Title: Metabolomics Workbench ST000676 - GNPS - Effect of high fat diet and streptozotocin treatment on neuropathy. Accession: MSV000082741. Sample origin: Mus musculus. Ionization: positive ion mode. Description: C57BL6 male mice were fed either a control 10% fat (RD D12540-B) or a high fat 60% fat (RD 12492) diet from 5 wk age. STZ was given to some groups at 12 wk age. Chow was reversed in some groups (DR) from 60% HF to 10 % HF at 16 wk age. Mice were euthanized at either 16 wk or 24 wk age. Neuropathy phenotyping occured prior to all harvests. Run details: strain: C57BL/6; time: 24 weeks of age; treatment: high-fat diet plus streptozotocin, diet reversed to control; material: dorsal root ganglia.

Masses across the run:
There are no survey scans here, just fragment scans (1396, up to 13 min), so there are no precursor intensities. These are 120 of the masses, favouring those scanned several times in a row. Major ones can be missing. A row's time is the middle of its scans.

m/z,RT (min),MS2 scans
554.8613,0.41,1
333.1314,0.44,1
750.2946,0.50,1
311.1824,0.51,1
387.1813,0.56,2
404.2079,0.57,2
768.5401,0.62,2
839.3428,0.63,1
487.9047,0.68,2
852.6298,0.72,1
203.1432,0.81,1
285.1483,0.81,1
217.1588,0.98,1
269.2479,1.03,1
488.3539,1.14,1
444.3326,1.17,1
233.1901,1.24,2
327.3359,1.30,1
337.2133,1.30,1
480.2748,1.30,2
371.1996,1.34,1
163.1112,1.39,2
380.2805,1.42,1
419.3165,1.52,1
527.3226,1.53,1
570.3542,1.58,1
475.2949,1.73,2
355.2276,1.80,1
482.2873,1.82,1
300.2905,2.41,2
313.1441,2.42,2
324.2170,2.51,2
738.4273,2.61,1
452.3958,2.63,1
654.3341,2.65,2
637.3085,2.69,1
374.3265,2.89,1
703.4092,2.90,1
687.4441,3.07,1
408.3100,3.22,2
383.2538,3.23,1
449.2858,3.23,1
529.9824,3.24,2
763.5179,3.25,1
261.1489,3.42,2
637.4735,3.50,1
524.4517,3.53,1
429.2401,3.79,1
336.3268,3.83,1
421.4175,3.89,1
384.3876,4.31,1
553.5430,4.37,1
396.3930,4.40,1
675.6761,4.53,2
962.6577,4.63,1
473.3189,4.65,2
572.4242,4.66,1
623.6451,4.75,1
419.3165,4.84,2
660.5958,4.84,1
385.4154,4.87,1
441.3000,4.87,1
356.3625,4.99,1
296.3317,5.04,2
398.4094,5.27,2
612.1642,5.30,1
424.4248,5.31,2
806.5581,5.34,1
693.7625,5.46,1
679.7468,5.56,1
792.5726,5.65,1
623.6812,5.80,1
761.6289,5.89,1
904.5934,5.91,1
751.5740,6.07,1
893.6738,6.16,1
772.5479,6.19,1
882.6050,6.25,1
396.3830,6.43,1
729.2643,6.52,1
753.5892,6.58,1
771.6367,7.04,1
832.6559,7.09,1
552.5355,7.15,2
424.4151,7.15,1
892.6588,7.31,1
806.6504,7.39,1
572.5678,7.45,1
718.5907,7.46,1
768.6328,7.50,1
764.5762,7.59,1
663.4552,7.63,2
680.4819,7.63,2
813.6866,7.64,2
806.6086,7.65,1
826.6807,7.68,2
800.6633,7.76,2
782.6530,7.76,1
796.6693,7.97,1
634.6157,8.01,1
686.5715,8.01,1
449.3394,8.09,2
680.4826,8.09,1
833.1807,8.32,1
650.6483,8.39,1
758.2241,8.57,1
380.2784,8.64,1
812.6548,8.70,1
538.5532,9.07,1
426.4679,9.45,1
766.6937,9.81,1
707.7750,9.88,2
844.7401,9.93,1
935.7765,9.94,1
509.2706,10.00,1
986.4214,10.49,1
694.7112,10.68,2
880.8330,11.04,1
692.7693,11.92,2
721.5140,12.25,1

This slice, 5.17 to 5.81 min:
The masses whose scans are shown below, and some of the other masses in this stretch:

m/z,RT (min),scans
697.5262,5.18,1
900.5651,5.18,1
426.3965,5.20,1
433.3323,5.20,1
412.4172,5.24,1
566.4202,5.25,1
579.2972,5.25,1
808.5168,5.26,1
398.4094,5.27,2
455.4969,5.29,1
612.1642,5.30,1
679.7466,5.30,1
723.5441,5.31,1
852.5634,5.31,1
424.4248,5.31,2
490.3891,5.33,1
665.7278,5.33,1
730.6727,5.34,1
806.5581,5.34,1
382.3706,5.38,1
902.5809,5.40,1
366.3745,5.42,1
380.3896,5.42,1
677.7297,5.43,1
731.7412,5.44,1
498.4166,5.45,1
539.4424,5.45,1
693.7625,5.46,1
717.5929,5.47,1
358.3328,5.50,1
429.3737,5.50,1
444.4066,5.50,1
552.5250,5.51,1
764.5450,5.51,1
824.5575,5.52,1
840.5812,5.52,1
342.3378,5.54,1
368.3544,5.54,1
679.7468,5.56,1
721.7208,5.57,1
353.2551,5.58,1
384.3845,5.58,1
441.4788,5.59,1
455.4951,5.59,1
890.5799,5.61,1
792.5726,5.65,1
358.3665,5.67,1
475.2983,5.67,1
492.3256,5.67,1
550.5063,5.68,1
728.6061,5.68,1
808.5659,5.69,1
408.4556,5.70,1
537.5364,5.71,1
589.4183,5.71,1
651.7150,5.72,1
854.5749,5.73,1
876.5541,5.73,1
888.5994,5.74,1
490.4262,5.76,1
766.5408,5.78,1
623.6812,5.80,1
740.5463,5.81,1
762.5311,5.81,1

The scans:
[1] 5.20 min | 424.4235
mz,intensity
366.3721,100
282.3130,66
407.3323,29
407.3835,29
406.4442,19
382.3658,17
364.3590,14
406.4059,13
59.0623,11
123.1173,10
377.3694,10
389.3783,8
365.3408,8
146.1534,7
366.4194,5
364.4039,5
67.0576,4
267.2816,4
Low-mass fragments fit 146.1534 C8H20NO+, 123.1173 C9H15+.

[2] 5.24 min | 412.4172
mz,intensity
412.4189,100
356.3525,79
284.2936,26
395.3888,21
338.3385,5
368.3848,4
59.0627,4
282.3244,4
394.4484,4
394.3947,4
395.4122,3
Losses from the precursor: NH3 to 395.3888, C4H8 to 356.3525. Candidate ion formulas, none certain: C26H54NO2+, score 0.91. If right, neutral C26H53NO2, [M+H]+. If C26H54NO2+: fragment formulas: 395.3888 C26H51O2+, 356.3525 C22H46NO2+, 284.2936 C18H38NO+.

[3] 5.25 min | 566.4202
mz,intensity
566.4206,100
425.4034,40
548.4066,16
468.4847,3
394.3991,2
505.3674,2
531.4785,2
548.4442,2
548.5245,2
Tentative composition C29H61NO7P+. This scan alone may not settle the call.

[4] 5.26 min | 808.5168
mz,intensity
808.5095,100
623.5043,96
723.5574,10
Fragments are those of a phosphatidylserine. Mass fits PS 38:6, C44H74NO10P, as [M+H]+. Only the total of carbons and double bonds is known.

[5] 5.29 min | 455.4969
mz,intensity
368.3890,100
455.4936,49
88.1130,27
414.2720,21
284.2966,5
Low-mass fragments fit 88.1130 C5H14N+. Candidate ion formulas, none certain: C29H63N2O+, score 0.21.

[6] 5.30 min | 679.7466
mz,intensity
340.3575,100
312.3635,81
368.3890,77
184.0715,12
Candidate ion formulas, none certain: C45H95N2O+, score 0.47.

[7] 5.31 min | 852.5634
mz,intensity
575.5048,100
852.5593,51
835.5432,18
Fragments are those of a phosphatidylinositol. Mass fits PI 34:2, C43H79O13P, as [M+NH4]+.
Peak assignments:
852.5593: C43H83NO13P+ precursor
575.5048: C37H67O4+

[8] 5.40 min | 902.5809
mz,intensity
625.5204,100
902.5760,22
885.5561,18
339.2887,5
Likely formula C47H81O13P ([M+NH4]+, ion C47H85NO13P+). (p = 1.00). Likely class: Glycerophospholipids.
Peak assignments:
902.5760: C47H85NO13P+ precursor
625.5204: C41H69O4+
339.2887: C21H39O3+

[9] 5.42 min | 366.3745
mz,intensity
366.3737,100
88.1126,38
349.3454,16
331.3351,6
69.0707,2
Ion formula C24H48NO+; adduct and structure open. (p = 1.00).
Peak assignments:
366.3737: C24H48NO+ precursor
349.3454: C24H45O+ loss of NH3
331.3351: C24H43+ loss of H2O + NH3
88.1126: C5H14N+
69.0707: C5H9+

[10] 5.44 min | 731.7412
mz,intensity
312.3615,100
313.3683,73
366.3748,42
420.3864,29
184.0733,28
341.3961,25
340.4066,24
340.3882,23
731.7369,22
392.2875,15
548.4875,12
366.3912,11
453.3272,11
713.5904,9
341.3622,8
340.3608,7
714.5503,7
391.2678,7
Tentative composition C48H95N2O2+. This ion alone may not settle the call.

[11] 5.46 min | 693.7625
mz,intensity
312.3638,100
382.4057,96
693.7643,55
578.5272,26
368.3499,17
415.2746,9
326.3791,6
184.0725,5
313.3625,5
Candidate ion formulas, none certain: C46H97N2O+, score 0.21.

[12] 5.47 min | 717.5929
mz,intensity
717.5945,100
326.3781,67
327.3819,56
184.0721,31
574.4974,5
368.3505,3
Likely formula C40H81N2O6P ([M+H]+, ion C40H82N2O6P+). (p = 0.96).
Peak assignments:
717.5945: C40H82N2O6P+ precursor
574.4974: C33H69NO4P+ loss of C7H13NO2
368.3505: C23H46NO2+
326.3781: C22H48N+
184.0721: C5H15NO4P+

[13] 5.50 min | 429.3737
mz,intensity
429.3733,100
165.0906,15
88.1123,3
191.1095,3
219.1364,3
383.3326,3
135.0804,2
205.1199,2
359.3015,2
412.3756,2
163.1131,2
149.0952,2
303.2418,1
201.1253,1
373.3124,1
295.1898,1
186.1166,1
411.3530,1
Ion formula C29H49O2+; adduct and structure open. (p = 0.98).
Peak assignments:
429.3733: C29H49O2+ precursor
383.3326: C27H43O+ loss of C2H6O
219.1364: C14H19O2+
165.0906: C10H13O2+
149.0952: C10H13O+
135.0804: C9H11O+

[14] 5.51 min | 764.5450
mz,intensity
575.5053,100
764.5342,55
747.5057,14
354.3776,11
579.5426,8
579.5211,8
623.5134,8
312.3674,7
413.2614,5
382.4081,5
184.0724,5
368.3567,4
[M+NH4]+ of PG 34:2, C40H75O10P (rule-based lipid annotation).
Peak assignments:
764.5342: C40H79NO10P+ precursor
623.5134: C38H72O4P+ loss of C2H7NO6
575.5053: C37H67O4+

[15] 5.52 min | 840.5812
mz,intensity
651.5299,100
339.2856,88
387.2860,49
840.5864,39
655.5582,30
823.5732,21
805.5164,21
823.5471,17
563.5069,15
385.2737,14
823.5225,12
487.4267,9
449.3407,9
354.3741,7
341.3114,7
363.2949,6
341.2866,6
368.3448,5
Tentative composition C46H83NO10P+. This scan alone may not settle the call. (p = 0.84).
Peak assignments:
823.5732: C46H82NO9P+•
823.5471: C46H80O10P+ loss of NH3
487.4267: C29H60O3P+
385.2737: C25H37O3+
354.3741: C23H48NO+

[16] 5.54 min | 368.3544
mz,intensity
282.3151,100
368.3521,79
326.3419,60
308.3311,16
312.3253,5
Ion formula C23H46NO2+; adduct and structure open. (p = 0.98).
Peak assignments:
368.3521: C23H46NO2+ precursor
326.3419: C21H44NO+ loss of C2H2O
312.3253: C20H42NO+ loss of C3H4O
308.3311: C21H42N+ loss of C2H4O2
282.3151: C19H40N+ loss of C4H6O2

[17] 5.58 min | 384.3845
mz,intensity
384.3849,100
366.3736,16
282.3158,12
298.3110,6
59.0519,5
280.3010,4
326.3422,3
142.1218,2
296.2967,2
Ion formula C24H50NO2+; adduct and structure open. (p = 0.99).
Peak assignments:
384.3849: C24H50NO2+ precursor
366.3736: C24H48NO+ loss of H2O
326.3422: C21H44NO+ loss of C3H6O
298.3110: C19H40NO+ loss of C5H10O
282.3158: C19H40N+ loss of C5H10O2
280.3010: C19H38N+ loss of C5H12O2
142.1218: C8H16NO+

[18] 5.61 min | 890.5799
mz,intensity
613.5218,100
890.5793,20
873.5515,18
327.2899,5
Ion formula C46H85NO13P+; adduct and structure open. (p = 0.99). Likely class: Glycerophospholipids.
Peak assignments:
890.5793: C46H85NO13P+ precursor
873.5515: C46H82O13P+ loss of NH3
327.2899: C20H39O3+

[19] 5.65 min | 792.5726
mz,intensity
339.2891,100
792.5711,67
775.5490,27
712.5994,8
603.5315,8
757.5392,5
Likely formula C42H79O10P ([M+NH4]+, ion C42H83NO10P+). (p = 0.96). Likely class: Glycerophospholipids.
Peak assignments:
792.5711: C42H83NO10P+ precursor
775.5490: C42H80O10P+ loss of NH3
757.5392: C42H78O9P+ loss of H2O + NH3
603.5315: C39H71O4+
339.2891: C21H39O3+

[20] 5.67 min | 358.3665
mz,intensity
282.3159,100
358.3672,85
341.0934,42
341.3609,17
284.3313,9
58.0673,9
Ion formula C22H48NO2+; adduct and structure open. (p = 0.98). Likely class: Organonitrogen compounds.
Peak assignments:
358.3672: C22H48NO2+ precursor
284.3313: C19H42N+ loss of C3H6O2
282.3159: C19H40N+ loss of C3H8O2

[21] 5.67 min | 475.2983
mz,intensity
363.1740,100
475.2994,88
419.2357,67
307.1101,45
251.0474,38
Tentatively bis(2,4-ditert-butylphenyl) hydrogen phosphate, CC(C)(C)c1ccc(OP(=O)(O)Oc2ccc(C(C)(C)C)cc2C(C)(C)C)c(C(C)(C)C)c1 (C28H43O4P, [M+H]+). (p = 0.59). Likely class: Organic phosphoric acids and derivatives.
Peak assignments:
475.2994: C28H44O4P+ precursor
419.2357: C24H36O4P+ loss of C4H8
363.1740: C20H28O4P+ loss of C8H16
307.1101: C16H20O4P+ loss of C12H24
Possible structures for C28H43O4P [M+H]+ (probability):
bis(2,4-ditert-butylphenyl) hydrogen phosphate, CC(C)(C)c1ccc(OP(=O)(O)Oc2ccc(C(C)(C)C)cc2C(C)(C)C)c(C(C)(C)C)c1: 59%
other: 41%

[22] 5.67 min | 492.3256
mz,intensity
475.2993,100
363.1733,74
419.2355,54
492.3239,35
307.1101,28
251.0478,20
Elutes with scan 21, and the two masses fit one molecule, C28H43O4P, as [M+H]+ there and [M+NH4]+ here. So this ion is probably C28H47NO4P+.
Peak assignments:
492.3239: C28H47NO4P+ precursor
475.2993: C28H44O4P+ loss of NH3
419.2355: C24H36O4P+ loss of C4H11N
363.1733: C20H28O4P+ loss of C8H19N
307.1101: C16H20O4P+ loss of C12H27N
Possible structures for C28H43O4P [M+NH4]+ (probability):
bis(2,4-ditert-butylphenyl) hydrogen phosphate, CC(C)(C)c1ccc(OP(=O)(O)Oc2ccc(C(C)(C)C)cc2C(C)(C)C)c(C(C)(C)C)c1: 63%
other: 37%

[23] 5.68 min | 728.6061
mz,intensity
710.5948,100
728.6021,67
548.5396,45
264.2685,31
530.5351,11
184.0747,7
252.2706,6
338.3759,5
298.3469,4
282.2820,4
Level 3: HexCer 18:1;O2/18:0 | C42H81NO8 | [M+H]+.
Peak assignments:
728.6021: C42H82NO8+ precursor
710.5948: C42H80NO7+ loss of H2O
548.5396: C36H70NO2+ loss of C6H12O6
338.3759: C23H48N+
298.3469: C20H44N+
264.2685: C18H34N+

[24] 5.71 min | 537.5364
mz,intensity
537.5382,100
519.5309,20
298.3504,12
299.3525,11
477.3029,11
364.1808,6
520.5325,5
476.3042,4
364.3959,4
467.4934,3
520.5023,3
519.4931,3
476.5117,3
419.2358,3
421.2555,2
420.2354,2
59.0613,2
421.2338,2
Tentative composition C34H69N2O2+. This ion alone may not settle the call.

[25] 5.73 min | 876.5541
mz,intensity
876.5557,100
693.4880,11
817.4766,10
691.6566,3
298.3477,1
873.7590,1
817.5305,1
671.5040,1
[M+Na]+ of PC 42:10, C50H80NO8P. (p = 0.90).
Peak assignments:
876.5557: C50H80NNaO8P+ precursor
817.4766: C47H71NaO8P+ loss of C3H9N
298.3477: C20H44N+

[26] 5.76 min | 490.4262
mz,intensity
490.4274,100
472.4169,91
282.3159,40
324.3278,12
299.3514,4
Ion formula C31H56NO3+; adduct and structure open. (p = 0.98).
Peak assignments:
490.4274: C31H56NO3+ precursor
472.4169: C31H54NO2+ loss of H2O
324.3278: C21H42NO+ loss of C10H14O2
282.3159: C19H40N+

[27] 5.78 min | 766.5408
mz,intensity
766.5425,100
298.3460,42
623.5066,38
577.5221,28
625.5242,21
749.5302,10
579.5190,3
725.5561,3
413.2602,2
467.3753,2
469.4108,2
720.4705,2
PE 38:5, C43H76NO8P, [M+H]+; phosphatidylethanolamine by its class-specific fragments.
Peak assignments:
766.5425: C43H77NO8P+ precursor
749.5302: C43H76NO7P+•
623.5066: C41H67O4+
298.3460: C20H44N+

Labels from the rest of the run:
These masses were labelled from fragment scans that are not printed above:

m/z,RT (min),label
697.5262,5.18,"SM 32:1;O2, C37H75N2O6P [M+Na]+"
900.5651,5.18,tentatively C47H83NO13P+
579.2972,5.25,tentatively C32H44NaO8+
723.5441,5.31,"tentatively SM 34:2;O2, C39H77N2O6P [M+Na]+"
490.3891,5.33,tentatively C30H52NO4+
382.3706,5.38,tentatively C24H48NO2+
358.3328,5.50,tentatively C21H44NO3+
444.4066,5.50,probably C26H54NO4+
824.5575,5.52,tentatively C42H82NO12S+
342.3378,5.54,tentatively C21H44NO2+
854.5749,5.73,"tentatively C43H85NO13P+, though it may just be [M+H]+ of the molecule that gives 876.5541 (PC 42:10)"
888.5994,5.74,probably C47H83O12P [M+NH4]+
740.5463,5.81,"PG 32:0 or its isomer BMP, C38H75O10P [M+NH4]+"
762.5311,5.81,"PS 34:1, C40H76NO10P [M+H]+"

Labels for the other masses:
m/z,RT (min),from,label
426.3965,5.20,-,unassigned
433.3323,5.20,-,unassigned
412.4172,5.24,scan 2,unassigned
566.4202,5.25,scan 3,tentatively C29H61NO7P+
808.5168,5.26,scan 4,"PS 38:6, C44H74NO10P [M+H]+"
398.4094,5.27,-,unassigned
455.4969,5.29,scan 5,unassigned
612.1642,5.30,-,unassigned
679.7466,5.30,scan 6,unassigned
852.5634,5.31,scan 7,"PI 34:2, C43H79O13P [M+NH4]+"
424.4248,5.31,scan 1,unassigned
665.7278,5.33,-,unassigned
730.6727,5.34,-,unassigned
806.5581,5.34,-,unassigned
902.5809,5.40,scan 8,probably C47H81O13P [M+NH4]+
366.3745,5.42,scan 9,C24H48NO+
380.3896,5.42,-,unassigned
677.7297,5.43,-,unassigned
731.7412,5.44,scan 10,tentatively C48H95N2O2+
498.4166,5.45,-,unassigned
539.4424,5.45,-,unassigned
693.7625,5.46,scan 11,unassigned
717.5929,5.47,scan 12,probably C40H81N2O6P [M+H]+
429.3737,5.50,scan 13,C29H49O2+
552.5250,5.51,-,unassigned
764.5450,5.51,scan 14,"PG 34:2 or its isomer BMP, C40H75O10P [M+NH4]+"
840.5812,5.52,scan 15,tentatively C46H83NO10P+
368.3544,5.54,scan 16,C23H46NO2+
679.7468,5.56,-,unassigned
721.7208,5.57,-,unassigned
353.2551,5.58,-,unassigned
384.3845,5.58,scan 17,C24H50NO2+
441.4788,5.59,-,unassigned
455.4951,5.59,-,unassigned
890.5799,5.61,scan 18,C46H85NO13P+
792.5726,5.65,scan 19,probably C42H79O10P [M+NH4]+
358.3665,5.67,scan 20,C22H48NO2+
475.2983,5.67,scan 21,"tentatively bis(2,4-ditert-butylphenyl) hydrogen phosphate, C28H43O4P [M+H]+, usually a lab contaminant"
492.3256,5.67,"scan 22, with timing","probably [M+NH4]+ of the molecule that gives 475.2983 (C28H43O4P), usually a lab contaminant"
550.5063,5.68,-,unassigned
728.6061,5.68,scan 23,"HexCer 18:1;O2/18:0, C42H81NO8 [M+H]+"
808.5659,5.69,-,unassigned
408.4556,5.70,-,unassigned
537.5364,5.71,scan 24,tentatively C34H69N2O2+
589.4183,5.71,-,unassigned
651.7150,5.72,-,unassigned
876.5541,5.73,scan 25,"PC 42:10, C50H80NO8P [M+Na]+"
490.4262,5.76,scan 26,C31H56NO3+
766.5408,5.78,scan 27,"PE 38:5, C43H76NO8P [M+H]+"
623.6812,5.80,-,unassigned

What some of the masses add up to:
- At 5.67 min, 2 masses probably come from one molecule, tentatively bis(2,4-ditert-butylphenyl) hydrogen phosphate (C28H43O4P), usually a lab contaminant: 475.2983 [M+H]+ and 492.3256 [M+NH4]+.